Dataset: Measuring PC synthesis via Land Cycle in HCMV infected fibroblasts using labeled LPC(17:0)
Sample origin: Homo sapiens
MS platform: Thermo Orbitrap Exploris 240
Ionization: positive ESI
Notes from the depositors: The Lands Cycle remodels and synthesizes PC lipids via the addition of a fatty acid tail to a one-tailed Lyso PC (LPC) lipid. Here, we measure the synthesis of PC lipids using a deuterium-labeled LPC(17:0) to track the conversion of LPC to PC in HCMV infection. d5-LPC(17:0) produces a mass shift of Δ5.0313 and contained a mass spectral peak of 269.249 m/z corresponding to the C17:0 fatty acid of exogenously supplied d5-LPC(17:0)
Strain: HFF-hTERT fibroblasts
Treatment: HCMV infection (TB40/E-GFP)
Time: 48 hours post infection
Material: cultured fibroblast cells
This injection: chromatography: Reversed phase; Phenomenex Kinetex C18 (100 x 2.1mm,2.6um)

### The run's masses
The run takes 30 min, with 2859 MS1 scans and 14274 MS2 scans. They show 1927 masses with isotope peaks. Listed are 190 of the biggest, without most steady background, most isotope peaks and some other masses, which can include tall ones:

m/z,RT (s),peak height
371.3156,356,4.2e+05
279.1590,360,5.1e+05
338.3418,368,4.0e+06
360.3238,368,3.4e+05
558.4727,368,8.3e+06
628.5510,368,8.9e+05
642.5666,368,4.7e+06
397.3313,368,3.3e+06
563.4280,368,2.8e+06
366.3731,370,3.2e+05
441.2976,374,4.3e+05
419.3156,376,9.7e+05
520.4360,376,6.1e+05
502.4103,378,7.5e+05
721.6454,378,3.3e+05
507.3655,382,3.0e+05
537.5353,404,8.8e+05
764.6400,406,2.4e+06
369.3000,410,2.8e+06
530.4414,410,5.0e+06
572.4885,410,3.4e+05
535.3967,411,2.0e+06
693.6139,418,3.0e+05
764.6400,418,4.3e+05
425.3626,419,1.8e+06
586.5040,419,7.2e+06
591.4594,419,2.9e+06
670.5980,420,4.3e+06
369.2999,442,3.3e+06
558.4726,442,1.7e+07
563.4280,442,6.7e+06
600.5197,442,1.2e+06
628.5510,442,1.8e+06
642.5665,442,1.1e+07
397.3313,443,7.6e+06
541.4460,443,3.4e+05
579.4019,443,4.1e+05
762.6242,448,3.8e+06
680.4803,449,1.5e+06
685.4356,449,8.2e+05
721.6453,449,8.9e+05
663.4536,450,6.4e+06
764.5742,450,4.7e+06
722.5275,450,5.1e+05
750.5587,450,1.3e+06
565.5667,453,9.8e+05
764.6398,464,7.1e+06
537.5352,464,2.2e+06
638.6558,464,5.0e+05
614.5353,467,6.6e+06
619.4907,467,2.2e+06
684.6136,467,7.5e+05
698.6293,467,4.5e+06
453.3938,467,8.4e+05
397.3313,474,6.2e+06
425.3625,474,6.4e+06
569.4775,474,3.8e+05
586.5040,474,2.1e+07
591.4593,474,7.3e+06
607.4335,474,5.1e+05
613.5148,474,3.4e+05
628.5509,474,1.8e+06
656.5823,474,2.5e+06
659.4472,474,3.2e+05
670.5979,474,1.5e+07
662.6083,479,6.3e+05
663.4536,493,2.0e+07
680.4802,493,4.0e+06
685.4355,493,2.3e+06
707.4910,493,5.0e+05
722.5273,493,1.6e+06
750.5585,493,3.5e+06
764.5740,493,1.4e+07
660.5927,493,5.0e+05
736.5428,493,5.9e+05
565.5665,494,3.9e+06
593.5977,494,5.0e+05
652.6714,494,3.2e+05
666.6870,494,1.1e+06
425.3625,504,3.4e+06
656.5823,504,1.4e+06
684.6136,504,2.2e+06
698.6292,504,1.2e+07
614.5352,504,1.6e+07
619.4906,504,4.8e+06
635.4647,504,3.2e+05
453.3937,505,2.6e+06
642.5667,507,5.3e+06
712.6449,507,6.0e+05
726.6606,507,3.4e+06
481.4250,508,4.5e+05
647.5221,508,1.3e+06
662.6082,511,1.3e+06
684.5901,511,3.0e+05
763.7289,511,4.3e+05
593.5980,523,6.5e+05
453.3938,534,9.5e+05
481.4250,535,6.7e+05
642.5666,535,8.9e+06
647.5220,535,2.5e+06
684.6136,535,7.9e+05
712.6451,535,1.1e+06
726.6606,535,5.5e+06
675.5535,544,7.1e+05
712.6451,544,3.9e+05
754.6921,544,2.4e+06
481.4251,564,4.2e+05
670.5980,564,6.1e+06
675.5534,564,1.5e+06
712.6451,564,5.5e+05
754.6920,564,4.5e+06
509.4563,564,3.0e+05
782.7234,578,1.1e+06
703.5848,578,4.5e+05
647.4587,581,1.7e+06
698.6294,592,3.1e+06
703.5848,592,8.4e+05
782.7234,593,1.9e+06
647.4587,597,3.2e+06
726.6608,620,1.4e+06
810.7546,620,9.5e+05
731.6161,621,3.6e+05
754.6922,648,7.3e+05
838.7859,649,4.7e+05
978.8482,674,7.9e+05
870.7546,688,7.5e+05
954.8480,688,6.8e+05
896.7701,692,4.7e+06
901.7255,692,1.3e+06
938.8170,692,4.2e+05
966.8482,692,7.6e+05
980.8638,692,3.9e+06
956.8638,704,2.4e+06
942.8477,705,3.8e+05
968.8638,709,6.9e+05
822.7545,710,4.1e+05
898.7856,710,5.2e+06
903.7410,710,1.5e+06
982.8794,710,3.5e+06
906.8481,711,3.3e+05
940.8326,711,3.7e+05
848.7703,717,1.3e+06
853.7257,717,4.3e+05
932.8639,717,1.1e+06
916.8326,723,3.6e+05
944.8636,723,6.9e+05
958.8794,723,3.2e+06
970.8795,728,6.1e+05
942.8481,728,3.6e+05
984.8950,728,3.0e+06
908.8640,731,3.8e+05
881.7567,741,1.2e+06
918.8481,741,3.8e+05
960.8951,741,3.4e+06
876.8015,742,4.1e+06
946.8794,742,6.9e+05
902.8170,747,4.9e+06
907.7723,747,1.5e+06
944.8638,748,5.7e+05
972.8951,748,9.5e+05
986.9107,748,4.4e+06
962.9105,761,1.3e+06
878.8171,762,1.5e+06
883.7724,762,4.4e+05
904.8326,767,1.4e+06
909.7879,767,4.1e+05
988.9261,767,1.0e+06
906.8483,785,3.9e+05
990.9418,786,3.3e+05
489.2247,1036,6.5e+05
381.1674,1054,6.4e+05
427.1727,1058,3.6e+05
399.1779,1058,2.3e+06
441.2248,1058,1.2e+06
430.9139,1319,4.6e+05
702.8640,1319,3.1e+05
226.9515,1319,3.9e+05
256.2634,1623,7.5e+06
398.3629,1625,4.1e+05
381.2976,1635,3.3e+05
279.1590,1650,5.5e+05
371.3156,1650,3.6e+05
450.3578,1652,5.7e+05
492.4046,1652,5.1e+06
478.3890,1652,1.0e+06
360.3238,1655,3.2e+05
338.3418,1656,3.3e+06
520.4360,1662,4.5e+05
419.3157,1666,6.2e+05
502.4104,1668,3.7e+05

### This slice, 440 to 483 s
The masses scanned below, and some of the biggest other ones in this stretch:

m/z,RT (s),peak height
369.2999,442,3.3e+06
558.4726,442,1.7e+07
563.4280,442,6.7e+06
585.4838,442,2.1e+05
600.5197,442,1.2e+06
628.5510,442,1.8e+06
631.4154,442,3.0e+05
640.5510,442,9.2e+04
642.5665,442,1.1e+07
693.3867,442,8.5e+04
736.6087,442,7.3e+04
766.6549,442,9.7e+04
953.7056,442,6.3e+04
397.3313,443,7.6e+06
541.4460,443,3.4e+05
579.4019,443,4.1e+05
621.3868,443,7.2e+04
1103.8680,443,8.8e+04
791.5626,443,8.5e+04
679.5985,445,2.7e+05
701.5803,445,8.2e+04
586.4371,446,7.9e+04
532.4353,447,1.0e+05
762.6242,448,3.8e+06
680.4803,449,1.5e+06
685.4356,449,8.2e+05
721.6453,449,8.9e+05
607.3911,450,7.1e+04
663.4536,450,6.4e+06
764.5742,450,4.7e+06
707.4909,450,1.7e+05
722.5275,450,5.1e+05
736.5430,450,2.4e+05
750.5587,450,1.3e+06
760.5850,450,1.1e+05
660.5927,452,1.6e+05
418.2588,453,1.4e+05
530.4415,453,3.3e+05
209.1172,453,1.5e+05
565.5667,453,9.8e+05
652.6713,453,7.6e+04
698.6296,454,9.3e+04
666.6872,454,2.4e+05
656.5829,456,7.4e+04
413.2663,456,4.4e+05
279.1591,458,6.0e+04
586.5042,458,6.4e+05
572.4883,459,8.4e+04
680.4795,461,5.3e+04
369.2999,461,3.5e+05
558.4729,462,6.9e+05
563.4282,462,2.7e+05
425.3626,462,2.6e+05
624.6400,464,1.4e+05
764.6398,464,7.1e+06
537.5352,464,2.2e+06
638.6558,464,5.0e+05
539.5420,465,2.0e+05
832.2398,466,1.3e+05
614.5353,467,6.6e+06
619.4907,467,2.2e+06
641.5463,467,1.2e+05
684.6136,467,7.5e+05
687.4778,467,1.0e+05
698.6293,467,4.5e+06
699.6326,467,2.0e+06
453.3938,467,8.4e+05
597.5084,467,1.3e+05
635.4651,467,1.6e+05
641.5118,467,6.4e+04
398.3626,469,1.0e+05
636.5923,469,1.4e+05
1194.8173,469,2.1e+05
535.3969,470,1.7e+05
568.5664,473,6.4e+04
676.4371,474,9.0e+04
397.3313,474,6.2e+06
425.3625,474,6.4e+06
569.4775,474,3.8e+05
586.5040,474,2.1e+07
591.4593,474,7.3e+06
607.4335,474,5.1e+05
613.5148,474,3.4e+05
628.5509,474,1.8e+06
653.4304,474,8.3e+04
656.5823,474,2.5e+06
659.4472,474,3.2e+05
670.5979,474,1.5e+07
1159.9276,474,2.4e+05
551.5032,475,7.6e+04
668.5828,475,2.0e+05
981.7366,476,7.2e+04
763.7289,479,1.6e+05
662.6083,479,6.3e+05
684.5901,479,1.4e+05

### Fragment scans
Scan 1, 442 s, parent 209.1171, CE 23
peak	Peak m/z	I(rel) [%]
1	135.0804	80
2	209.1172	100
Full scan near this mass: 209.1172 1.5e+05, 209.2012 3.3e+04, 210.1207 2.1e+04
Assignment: The ion is C12H17O3+.
Fragment ions:
- 209.1172 = precursor
- 135.0804 = C9H11O+ (loss of C3H6O2)

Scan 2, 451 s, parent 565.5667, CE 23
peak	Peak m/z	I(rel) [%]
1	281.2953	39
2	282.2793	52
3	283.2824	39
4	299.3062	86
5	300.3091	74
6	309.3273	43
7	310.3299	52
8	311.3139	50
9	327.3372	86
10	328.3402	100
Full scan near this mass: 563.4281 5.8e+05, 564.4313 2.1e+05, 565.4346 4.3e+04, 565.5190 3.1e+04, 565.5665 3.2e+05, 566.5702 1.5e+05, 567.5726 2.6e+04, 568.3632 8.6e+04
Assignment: The ion is C36H73N2O2+. Some main peaks are unassigned, so the spectrum may be mixed.

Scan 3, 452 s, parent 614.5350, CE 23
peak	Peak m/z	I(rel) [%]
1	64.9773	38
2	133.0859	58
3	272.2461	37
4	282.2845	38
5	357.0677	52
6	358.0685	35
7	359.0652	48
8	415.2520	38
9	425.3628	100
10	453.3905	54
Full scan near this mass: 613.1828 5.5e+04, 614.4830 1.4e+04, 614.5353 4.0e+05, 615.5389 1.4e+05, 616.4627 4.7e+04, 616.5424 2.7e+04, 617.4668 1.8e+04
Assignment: C36H72NO6+; most likely C36H68O6 as [M+NH4]+. No structure assigned. Some main peaks are unassigned, so the spectrum may be mixed.

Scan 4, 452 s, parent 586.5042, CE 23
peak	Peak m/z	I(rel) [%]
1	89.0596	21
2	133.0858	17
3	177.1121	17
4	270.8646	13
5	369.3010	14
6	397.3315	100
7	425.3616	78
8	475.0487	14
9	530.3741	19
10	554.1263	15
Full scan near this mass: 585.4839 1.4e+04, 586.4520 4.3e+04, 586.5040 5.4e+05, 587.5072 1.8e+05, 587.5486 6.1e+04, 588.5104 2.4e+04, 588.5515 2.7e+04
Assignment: Tentative composition C34H68NO6+.
Fragment ions:
- 425.3616 = C26H49O4+
- 397.3315 = C24H45O4+

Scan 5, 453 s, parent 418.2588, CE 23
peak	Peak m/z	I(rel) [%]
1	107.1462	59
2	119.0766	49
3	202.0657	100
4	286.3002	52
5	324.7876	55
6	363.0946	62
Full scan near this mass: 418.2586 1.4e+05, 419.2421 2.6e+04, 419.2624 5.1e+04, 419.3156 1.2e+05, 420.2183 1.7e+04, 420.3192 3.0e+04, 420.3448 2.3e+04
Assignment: Tentative composition C24H36NO5+. Some main peaks are unassigned, so the spectrum may be mixed.

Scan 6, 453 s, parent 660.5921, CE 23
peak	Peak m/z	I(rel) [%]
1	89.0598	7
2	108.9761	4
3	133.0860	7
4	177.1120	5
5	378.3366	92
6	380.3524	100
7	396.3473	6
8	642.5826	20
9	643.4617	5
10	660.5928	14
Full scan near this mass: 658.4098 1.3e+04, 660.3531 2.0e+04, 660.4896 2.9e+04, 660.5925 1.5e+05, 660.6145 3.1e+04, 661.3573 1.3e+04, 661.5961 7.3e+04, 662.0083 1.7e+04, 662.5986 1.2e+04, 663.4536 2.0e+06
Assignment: C42H78NO4+; most likely C42H77NO4 as [M+H]+. No structure assigned.
Possible structures for C42H77NO4 [M+H]+ (probability):
- CCCCCC=CCC=CCCCCCCCC(=O)OCC(CCN(C)C)OC(=O)CCCCCCCC=CCCCCCCCC (in silico) 0.17
- something else 0.83
Fragment ions:
- 660.5928 = precursor
- 642.5826 = C42H76NO3+ (loss of H2O)
- 396.3473 = C24H46NO3+
- 380.3524 = C24H46NO2+
- 378.3366 = C24H44NO2+

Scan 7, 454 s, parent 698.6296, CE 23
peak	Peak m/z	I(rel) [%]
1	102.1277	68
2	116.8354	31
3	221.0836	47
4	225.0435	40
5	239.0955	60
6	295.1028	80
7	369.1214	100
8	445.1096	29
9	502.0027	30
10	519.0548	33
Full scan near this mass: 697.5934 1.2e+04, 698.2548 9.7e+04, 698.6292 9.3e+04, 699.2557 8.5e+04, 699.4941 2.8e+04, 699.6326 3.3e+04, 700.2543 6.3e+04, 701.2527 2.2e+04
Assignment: Tentative composition C42H84NO6+. This scan alone may not settle the call. The spectrum may be mixed.

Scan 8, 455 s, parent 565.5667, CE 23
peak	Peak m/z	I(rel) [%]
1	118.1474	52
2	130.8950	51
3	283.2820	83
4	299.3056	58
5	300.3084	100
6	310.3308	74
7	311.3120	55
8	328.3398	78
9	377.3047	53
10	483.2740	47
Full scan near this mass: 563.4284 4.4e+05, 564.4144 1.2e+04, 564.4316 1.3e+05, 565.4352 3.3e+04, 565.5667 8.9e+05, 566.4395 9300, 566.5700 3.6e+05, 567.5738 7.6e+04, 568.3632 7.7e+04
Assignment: The ion is C36H73N2O2+. This scan alone may not settle the call. Some main peaks are unassigned, so the spectrum may be mixed.

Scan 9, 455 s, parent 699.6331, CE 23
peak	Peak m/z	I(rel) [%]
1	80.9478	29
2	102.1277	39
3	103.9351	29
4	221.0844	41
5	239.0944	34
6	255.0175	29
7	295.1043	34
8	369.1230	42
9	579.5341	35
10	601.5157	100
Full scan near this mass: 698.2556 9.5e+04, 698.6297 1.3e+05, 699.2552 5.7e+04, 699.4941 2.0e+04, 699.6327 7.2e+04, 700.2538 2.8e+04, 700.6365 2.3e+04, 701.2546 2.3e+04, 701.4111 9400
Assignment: Tentative composition C42H84NO6+. The selected precursor is its M+1 isotope peak. The spectrum may be mixed.

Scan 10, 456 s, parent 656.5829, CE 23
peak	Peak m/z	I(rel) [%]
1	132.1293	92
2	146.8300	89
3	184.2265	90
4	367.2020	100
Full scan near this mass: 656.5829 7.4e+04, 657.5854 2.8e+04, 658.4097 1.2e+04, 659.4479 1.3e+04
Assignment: Tentative composition C39H78NO6+. This scan alone may not settle the call. Some main peaks are unassigned, so the spectrum may be mixed.

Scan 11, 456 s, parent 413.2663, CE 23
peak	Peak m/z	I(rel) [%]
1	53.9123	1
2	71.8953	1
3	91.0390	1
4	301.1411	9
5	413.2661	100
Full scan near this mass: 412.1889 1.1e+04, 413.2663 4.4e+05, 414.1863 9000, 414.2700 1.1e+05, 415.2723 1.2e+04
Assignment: Tentative composition C24H38NaO4+. Likely class: Benzene and substituted derivatives.
Possible structures for C24H38O4 [M+Na]+ (probability):
- Dioctyl Phthalate, CCCCCCCCOC(=O)c1ccccc1C(=O)OCCCCCCCC 0.07
- Diisooctyl phthalate, CC(C)CCCCCOC(=O)c1ccccc1C(=O)OCCCCCC(C)C 0.06
- something else 0.87
Fragment ions:
- 413.2661 = precursor
- 301.1411 = C16H22NaO4+
- 91.0390 = C3H7O3+

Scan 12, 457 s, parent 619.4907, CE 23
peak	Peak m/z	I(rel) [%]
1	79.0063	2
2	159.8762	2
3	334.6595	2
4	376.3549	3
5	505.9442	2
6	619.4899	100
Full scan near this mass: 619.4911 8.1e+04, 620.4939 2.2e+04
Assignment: Comes out with scan 3, and the two masses fit one molecule, C36H68O6, as [M+NH4]+ there and [M+Na]+ here. The ion is then C36H68NaO6+.

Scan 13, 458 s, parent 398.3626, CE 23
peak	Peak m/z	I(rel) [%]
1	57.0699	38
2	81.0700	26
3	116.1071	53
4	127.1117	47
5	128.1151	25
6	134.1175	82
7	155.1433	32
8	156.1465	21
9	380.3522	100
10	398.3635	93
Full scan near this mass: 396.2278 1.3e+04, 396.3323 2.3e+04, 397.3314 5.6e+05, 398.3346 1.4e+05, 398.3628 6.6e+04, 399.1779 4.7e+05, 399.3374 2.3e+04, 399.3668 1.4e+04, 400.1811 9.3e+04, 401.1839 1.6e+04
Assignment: Tentatively the lipid FA 18:1 amide of diisopropanolamine (C24H47NO3, [M+H]+). The spectrum may be mixed.
Fragment ions:
- 398.3635 = precursor
- 380.3522 = C24H46NO2+ (loss of H2O)
- 155.1433 = C10H19O+
- 134.1175 = C6H16NO2+
- 127.1117 = C8H15O+
- 116.1071 = C6H14NO+
- 81.0700 = C6H9+
- 57.0699 = C4H9+

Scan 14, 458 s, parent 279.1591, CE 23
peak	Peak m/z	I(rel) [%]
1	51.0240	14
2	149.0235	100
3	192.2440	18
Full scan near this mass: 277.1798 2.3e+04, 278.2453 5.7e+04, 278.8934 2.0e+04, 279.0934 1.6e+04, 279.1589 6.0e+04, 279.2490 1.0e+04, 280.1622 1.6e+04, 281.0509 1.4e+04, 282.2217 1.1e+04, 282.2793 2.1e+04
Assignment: Tentative composition C16H23O4+.
Possible structures for C16H22O4 [M+H]+ (probability):
- Dibutyl phthalate, CCCCOC(=O)c1ccccc1C(=O)OCCCC 0.26
- Diisobutyl phthalate, CC(C)COC(=O)c1ccccc1C(=O)OCC(C)C 0.05
- Octyl hydrogen phthalate, CCCCCCCCOC(=O)c1ccccc1C(=O)O 0.05
- something else 0.64
Fragment ions:
- 149.0235 = C8H5O3+

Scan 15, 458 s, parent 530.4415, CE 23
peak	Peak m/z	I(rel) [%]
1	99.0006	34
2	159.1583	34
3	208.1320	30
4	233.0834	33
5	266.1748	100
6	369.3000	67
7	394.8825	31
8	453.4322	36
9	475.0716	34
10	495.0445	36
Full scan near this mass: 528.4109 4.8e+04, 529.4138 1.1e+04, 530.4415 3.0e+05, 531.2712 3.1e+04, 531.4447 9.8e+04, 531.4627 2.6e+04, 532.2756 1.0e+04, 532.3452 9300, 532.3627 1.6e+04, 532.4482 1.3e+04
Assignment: Tentative composition C30H60NO6+. This scan alone may not settle the call. Some main peaks are unassigned, so the spectrum may be mixed.

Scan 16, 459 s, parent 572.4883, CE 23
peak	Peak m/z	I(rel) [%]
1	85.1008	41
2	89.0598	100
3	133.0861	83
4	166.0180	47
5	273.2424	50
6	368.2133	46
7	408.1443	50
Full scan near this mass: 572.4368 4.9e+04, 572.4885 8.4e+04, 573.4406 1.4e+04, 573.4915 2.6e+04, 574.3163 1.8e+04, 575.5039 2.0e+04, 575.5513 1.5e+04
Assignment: Tentative composition C33H66NO6+.
Fragment ions:
- 273.2424 = C16H33O3+
- 85.1008 = C6H13+

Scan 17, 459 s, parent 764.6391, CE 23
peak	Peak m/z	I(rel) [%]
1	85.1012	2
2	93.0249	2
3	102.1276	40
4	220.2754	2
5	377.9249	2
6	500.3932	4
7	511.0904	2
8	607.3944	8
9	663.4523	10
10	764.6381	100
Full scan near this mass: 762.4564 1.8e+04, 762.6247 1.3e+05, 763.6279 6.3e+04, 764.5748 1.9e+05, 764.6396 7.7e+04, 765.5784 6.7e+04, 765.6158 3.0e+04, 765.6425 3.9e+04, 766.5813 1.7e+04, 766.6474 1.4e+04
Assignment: Not annotated. The spectrum may be mixed.

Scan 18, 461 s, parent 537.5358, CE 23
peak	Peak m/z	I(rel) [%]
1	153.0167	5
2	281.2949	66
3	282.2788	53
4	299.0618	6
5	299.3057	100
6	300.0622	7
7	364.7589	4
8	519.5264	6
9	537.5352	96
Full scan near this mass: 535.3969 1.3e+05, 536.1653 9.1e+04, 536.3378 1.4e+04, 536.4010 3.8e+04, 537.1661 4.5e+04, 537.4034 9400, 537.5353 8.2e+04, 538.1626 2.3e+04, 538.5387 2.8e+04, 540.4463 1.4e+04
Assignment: [M+H]+ of C34H68N2O2; a weak lead is N-[2-(hexadecanoylamino)ethyl]hexadecanamide, CCCCCCCCCCCCCCCC(=O)NCCNC(=O)CCCCCCCCCCCCCCC or something close to it. Likely class: Fatty Acyls.
Possible structures for C34H68N2O2 [M+H]+ (probability):
- N-[2-(hexadecanoylamino)ethyl]hexadecanamide, CCCCCCCCCCCCCCCC(=O)NCCNC(=O)CCCCCCCCCCCCCCC 0.41
- 2-hexyl-N-[2-(2-hexyldecanoylamino)ethyl]decanamide, CCCCCCCCC(CCCCCC)C(=O)NCCNC(=O)C(CCCCCC)CCCCCCCC 0.04
- something else 0.55
Fragment ions:
- 537.5352 = precursor
- 299.3057 = C18H39N2O+
- 282.2788 = C18H36NO+
- 281.2949 = C18H37N2+

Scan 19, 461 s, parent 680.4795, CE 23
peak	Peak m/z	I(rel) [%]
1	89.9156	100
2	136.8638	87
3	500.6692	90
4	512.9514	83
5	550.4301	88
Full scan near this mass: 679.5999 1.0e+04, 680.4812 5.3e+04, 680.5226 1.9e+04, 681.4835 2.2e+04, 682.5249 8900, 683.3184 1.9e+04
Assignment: Tentative composition C42H67NO4P+. This scan alone may not settle the call. Some main peaks are unassigned, so the spectrum may be mixed.

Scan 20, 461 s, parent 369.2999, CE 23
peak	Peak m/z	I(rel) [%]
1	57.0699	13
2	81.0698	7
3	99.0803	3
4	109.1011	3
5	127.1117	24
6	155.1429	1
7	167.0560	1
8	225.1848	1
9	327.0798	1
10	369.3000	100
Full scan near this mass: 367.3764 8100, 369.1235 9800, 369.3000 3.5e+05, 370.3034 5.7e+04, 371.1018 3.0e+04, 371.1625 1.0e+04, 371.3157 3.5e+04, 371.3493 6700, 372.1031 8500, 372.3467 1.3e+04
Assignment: The ion is C22H41O4+. Likely class: Fatty Acyls. May be an in-source fragment.
Fragment ions:
- 369.3000 = precursor
- 225.1848 = C14H25O2+
- 155.1429 = C10H19O+
- 127.1117 = C8H15O+
- 109.1011 = C8H13+
- 99.0803 = C6H11O+
- 81.0698 = C6H9+
- 57.0699 = C4H9+

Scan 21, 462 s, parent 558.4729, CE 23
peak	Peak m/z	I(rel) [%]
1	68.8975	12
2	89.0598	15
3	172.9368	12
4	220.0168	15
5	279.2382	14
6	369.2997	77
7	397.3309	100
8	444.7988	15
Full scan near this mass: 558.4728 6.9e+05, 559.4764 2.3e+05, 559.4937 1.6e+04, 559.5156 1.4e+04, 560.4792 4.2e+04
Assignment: Tentative composition C32H64NO6+.
Fragment ions:
- 397.3309 = C24H45O4+
- 369.2997 = C22H41O4+

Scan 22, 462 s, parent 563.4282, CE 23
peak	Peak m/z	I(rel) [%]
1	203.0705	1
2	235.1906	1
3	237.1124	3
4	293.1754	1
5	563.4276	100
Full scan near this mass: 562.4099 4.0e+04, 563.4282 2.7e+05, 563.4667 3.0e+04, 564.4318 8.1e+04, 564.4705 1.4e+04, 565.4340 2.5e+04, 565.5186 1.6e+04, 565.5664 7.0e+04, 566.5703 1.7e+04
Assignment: Tentative composition C32H60NaO6+.
Fragment ions:
- 563.4276 = precursor
- 293.1754 = C17H25O4+
- 237.1124 = C13H17O4+
- 235.1906 = C12H27O4+

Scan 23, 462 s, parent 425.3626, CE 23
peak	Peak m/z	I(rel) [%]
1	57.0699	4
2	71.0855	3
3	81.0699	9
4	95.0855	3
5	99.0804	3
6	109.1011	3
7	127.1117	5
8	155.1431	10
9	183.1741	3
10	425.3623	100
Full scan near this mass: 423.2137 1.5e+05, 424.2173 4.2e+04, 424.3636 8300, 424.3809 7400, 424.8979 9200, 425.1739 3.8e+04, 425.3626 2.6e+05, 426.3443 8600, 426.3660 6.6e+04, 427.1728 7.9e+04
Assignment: The ion is C26H49O4+. May be an in-source fragment.
Fragment ions:
- 425.3623 = precursor
- 183.1741 = C12H23O+
- 155.1431 = C10H19O+
- 127.1117 = C8H15O+
- 109.1011 = C8H13+
- 99.0804 = C6H11O+
- 95.0855 = C7H11+
- 81.0699 = C6H9+
- 71.0855 = C5H11+
- 57.0699 = C4H9+

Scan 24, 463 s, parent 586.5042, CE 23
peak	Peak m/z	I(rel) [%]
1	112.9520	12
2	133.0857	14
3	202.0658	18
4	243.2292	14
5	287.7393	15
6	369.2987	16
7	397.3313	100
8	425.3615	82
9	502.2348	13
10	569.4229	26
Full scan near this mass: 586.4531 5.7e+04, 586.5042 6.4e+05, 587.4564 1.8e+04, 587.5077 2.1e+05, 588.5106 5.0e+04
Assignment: Tentative composition C34H68NO6+.
Fragment ions:
- 425.3615 = C26H49O4+
- 397.3313 = C24H45O4+
- 369.2987 = C22H41O4+

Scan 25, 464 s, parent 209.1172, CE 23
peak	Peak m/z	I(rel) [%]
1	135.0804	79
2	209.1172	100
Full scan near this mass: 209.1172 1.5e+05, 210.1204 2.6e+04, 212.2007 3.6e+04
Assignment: The ion is C12H17O3+.
Fragment ions:
- 209.1172 = precursor
- 135.0804 = C9H11O+ (loss of C3H6O2)

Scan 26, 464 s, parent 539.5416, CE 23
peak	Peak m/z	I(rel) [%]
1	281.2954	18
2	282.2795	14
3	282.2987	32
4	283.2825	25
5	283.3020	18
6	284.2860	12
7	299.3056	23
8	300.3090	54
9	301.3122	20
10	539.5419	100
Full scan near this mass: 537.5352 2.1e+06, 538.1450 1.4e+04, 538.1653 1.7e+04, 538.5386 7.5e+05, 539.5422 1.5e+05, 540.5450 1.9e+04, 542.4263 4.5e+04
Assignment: Tentative composition C34H69N2O2+. The selected precursor is its M+2 isotope peak.

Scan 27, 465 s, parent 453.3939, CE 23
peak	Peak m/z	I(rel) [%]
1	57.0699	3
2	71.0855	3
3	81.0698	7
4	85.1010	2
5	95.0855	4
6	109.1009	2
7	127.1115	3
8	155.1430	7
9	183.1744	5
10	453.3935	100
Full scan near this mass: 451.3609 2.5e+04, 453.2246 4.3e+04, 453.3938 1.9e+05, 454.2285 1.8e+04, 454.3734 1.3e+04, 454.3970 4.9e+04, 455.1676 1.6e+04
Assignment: The ion is C28H53O4+.
Fragment ions:
- 453.3935 = precursor
- 183.1744 = C12H23O+
- 155.1430 = C10H19O+
- 127.1115 = C8H15O+
- 109.1009 = C8H13+
- 95.0855 = C7H11+
- 85.1010 = C6H13+
- 81.0698 = C6H9+
- 71.0855 = C5H11+
- 57.0699 = C4H9+

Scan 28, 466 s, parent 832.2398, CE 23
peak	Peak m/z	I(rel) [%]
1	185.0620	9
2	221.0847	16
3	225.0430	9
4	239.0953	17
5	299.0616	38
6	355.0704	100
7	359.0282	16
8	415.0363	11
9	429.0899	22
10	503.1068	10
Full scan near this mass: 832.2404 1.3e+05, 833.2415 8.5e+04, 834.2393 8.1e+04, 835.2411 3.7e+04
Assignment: Reads as siloxane background ion.

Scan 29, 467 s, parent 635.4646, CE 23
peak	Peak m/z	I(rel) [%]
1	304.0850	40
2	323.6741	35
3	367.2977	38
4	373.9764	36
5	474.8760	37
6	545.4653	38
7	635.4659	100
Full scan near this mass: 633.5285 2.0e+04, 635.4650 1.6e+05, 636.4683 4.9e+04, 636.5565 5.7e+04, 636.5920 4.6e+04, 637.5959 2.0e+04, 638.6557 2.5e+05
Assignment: This mass peaks at the same time as that of scan 3, and together they fit one molecule, C36H68O6, as [M+NH4]+ there and [M+K]+ here. The ion is then C36H68KO6+.

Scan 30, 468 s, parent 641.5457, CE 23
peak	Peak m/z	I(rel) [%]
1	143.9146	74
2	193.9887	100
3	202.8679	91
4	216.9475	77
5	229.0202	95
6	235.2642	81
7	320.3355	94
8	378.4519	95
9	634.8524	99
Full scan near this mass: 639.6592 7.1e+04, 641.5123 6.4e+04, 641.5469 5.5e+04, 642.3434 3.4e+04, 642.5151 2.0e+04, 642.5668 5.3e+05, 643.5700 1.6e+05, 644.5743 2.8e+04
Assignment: Tentative composition C40H74NaO4+. This ion alone may not settle the call. The spectrum may be mixed.

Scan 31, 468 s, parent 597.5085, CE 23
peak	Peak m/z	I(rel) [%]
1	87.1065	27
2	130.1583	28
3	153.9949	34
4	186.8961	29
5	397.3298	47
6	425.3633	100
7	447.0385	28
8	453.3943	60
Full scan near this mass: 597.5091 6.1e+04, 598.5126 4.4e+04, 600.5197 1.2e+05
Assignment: The ion is C36H69O6+. This ion alone may not settle the call.

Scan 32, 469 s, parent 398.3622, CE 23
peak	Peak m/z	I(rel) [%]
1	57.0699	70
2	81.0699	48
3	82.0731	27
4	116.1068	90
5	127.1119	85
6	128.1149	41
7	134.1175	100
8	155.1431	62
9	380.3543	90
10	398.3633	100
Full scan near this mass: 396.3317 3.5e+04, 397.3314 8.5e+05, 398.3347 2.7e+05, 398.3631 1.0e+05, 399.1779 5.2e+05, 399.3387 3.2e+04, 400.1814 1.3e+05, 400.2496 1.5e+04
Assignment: No annotation. The spectrum may be mixed.

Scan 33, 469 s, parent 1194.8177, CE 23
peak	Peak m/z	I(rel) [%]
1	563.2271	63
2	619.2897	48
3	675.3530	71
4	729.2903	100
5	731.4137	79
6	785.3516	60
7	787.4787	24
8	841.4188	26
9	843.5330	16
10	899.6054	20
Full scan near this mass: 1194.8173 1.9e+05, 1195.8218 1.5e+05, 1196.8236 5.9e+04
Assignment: Tentative composition C73H112NO12+.
Fragment ions:
- 787.4787 = C48H67O9+
- 785.3516 = C45H53O12+
- 731.4137 = C44H59O9+
- 729.2903 = C41H45O12+
- 675.3530 = C40H51O9+

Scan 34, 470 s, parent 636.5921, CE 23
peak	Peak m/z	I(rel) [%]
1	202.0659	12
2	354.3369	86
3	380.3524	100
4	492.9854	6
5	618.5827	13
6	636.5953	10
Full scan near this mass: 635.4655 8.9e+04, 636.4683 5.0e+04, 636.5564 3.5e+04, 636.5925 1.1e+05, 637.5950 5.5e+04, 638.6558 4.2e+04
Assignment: C40H78NO4+; most likely C40H77NO4 as [M+H]+. No structure assigned. Likely class: Fatty Acyls.
Fragment ions:
- 636.5953 = precursor
- 618.5827 = C40H76NO3+ (loss of H2O)
- 380.3524 = C24H46NO2+
- 354.3369 = C22H44NO2+

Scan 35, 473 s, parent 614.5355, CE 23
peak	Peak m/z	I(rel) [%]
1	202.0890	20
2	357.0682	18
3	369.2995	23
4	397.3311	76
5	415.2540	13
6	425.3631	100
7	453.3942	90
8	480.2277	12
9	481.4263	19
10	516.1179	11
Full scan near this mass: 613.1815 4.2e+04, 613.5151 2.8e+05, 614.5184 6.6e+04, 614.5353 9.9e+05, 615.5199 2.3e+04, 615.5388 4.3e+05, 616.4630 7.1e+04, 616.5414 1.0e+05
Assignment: C36H72NO6+; most likely C36H68O6 as [M+NH4]+. No structure assigned. Likely class: Glycerolipids.
Fragment ions:
- 481.4263 = C30H57O4+
- 453.3942 = C28H53O4+
- 425.3631 = C26H49O4+
- 397.3311 = C24H45O4+
- 369.2995 = C22H41O4+

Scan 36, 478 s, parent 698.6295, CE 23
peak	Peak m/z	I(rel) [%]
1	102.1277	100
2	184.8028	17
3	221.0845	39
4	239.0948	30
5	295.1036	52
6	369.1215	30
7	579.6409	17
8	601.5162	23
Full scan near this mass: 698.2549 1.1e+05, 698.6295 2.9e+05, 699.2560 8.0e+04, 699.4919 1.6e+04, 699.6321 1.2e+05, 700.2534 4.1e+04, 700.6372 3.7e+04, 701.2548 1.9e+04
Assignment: Tentative composition C42H84NO6+. This scan alone may not settle the call.

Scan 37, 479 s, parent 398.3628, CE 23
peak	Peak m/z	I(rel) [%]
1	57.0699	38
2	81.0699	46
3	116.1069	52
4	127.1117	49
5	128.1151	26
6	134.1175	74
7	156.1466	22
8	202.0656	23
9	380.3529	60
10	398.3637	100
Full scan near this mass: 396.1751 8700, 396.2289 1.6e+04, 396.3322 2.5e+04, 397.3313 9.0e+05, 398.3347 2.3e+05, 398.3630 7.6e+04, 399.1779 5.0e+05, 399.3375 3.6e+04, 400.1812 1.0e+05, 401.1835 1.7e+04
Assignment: Tentative formulas, best first: C24H48NO3+, score 0.95. The first would be C24H47NO3 as [M+H]+. If C24H48NO3+: assigned product ions: 380.3529 C24H46NO2+, 134.1175 C6H16NO2+, 127.1117 C8H15O+, 116.1069 C6H14NO+, 81.0699 C6H9+, 57.0699 C4H9+. Neutral losses: H2O to 380.3529. The spectrum may be mixed.

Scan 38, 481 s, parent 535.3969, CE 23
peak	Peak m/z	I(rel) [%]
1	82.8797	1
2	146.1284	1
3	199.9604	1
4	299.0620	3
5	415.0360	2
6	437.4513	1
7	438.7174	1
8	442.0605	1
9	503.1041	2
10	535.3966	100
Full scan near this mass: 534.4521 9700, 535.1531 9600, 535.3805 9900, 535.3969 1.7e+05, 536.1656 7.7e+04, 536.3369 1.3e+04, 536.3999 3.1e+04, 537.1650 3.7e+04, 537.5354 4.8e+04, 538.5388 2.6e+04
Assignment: Tentative composition C30H56NaO6+. This ion alone may not settle the call.

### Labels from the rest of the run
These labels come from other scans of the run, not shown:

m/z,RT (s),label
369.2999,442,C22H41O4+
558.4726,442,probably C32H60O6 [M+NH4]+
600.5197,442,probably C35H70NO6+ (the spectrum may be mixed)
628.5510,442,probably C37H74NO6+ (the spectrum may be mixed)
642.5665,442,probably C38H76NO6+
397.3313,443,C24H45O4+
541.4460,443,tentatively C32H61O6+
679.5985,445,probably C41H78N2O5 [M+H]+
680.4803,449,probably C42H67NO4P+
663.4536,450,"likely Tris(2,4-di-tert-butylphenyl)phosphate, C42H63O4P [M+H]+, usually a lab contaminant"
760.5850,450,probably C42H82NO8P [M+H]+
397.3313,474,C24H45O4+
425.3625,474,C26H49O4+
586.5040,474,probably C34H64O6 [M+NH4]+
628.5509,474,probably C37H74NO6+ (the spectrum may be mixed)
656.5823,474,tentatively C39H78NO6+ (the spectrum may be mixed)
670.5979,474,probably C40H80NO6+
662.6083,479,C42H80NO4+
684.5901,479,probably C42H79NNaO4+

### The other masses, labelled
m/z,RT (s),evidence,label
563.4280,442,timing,probably [M+Na]+ of the molecule that gives 558.4726 (C32H60O6)
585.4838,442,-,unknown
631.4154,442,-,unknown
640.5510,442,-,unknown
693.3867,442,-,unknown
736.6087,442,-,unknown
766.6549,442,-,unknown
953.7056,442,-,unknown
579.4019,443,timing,probably [M+K]+ of the molecule that gives 558.4726 (C32H60O6)
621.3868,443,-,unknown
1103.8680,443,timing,probably [2M+Na]+ of the molecule that gives 558.4726 (C32H60O6)
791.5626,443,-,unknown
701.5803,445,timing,probably [M+Na]+ of the molecule that gives 679.5985 (C41H78N2O5)
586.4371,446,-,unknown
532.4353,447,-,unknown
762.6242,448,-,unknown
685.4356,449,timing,"probably [M+Na]+ of the molecule that gives 663.4536 (likely Tris(2,4-di-tert-butylphenyl)phosphate), usually a lab contaminant"
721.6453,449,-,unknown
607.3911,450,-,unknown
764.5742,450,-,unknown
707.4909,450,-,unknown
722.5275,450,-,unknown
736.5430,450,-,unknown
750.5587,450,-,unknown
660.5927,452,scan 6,probably C42H77NO4 [M+H]+
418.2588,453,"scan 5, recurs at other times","tentatively C24H36NO5+ (the spectrum may be mixed) (perhaps background, or a peak's tail)"
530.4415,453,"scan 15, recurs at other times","tentatively C30H60NO6+ (the spectrum may be mixed) (perhaps background, or a peak's tail)"
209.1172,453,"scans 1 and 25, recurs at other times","C12H17O3+ (perhaps background, or a peak's tail)"
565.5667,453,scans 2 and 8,probably C36H73N2O2+ (the spectrum may be mixed)
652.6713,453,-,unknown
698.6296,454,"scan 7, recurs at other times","tentatively C42H84NO6+ (the spectrum may be mixed) (perhaps background, or a peak's tail)"
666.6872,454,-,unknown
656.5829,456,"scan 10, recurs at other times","tentatively C39H78NO6+ (the spectrum may be mixed) (perhaps background, or a peak's tail)"
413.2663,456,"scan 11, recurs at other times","tentatively C24H38NaO4+ (perhaps background, or a peak's tail)"
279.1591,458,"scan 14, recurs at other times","tentatively C16H23O4+ (perhaps background, or a peak's tail)"
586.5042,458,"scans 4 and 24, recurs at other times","tentatively C34H68NO6+ (perhaps background, or a peak's tail)"
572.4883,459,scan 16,tentatively C33H66NO6+
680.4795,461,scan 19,tentatively C42H67NO4P+ (the spectrum may be mixed)
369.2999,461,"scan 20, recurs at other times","C22H41O4+ (perhaps background, or a peak's tail)"
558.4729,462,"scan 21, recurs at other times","tentatively C32H64NO6+ (perhaps background, or a peak's tail)"
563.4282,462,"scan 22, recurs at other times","tentatively C32H60NaO6+ (perhaps background, or a peak's tail)"
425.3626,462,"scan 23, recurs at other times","C26H49O4+ (perhaps background, or a peak's tail)"
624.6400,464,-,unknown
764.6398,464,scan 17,unknown
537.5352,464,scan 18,"tentatively N-[2-(hexadecanoylamino)ethyl]hexadecanamide or an isomer, C34H68N2O2 [M+H]+, usually a lab contaminant"
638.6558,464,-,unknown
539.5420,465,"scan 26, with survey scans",probably an isotope peak of 537.5352
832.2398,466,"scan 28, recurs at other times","probably a siloxane background ion (perhaps background, or a peak's tail)"
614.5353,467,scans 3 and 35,probably C36H68O6 [M+NH4]+ (the spectrum may be mixed)
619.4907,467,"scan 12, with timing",probably [M+Na]+ of the molecule that gives 614.5353 (C36H68O6)
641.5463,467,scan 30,tentatively C40H74NaO4+ (the spectrum may be mixed)
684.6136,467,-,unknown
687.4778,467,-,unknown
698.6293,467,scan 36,tentatively C42H84NO6+
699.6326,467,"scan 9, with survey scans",probably an isotope peak of 698.6293
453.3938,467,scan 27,C28H53O4+
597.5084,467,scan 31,probably C36H69O6+
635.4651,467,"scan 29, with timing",probably [M+K]+ of the molecule that gives 614.5353 (C36H68O6)
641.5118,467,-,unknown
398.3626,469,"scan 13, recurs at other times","tentatively FA 18:1 amide of diisopropanolamine, C24H47NO3 [M+H]+ (the spectrum may be mixed), usually a lab contaminant (perhaps background, or a peak's tail)"
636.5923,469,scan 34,probably C40H77NO4 [M+H]+
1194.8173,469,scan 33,tentatively C73H112NO12+
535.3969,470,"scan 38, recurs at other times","tentatively C30H56NaO6+ (perhaps background, or a peak's tail)"
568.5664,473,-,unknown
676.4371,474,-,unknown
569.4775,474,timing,probably [M+H]+ of the molecule that gives 586.5040 (C34H64O6)
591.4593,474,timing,probably [M+Na]+ of the molecule that gives 586.5040 (C34H64O6)
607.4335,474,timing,probably [M+K]+ of the molecule that gives 586.5040 (C34H64O6)
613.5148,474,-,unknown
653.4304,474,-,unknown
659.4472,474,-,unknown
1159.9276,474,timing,probably [2M+Na]+ of the molecule that gives 586.5040 (C34H64O6)
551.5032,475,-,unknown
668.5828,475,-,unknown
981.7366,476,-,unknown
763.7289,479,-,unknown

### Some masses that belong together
- At 442 s, 4 masses probably come from one molecule, C32H60O6: 558.4726 [M+NH4]+, 563.4280 [M+Na]+, 579.4019 [M+K]+ and 1103.8680 [2M+Na]+.
- At 445 s, 2 masses probably come from one molecule, C41H78N2O5: 679.5985 [M+H]+ and 701.5803 [M+Na]+.
- At 450 s, 2 masses probably come from one molecule, likely Tris(2,4-di-tert-butylphenyl)phosphate (C42H63O4P), usually a lab contaminant: 663.4536 [M+H]+ and 685.4356 [M+Na]+.
- At 467 s, 3 masses probably come from one molecule, C36H68O6: 614.5353 [M+NH4]+, 619.4907 [M+Na]+ and 635.4651 [M+K]+.
- At 474 s, 5 masses probably come from one molecule, C34H64O6: 586.5040 [M+NH4]+, 569.4775 [M+H]+, 591.4593 [M+Na]+, 607.4335 [M+K]+ and 1159.9276 [2M+Na]+.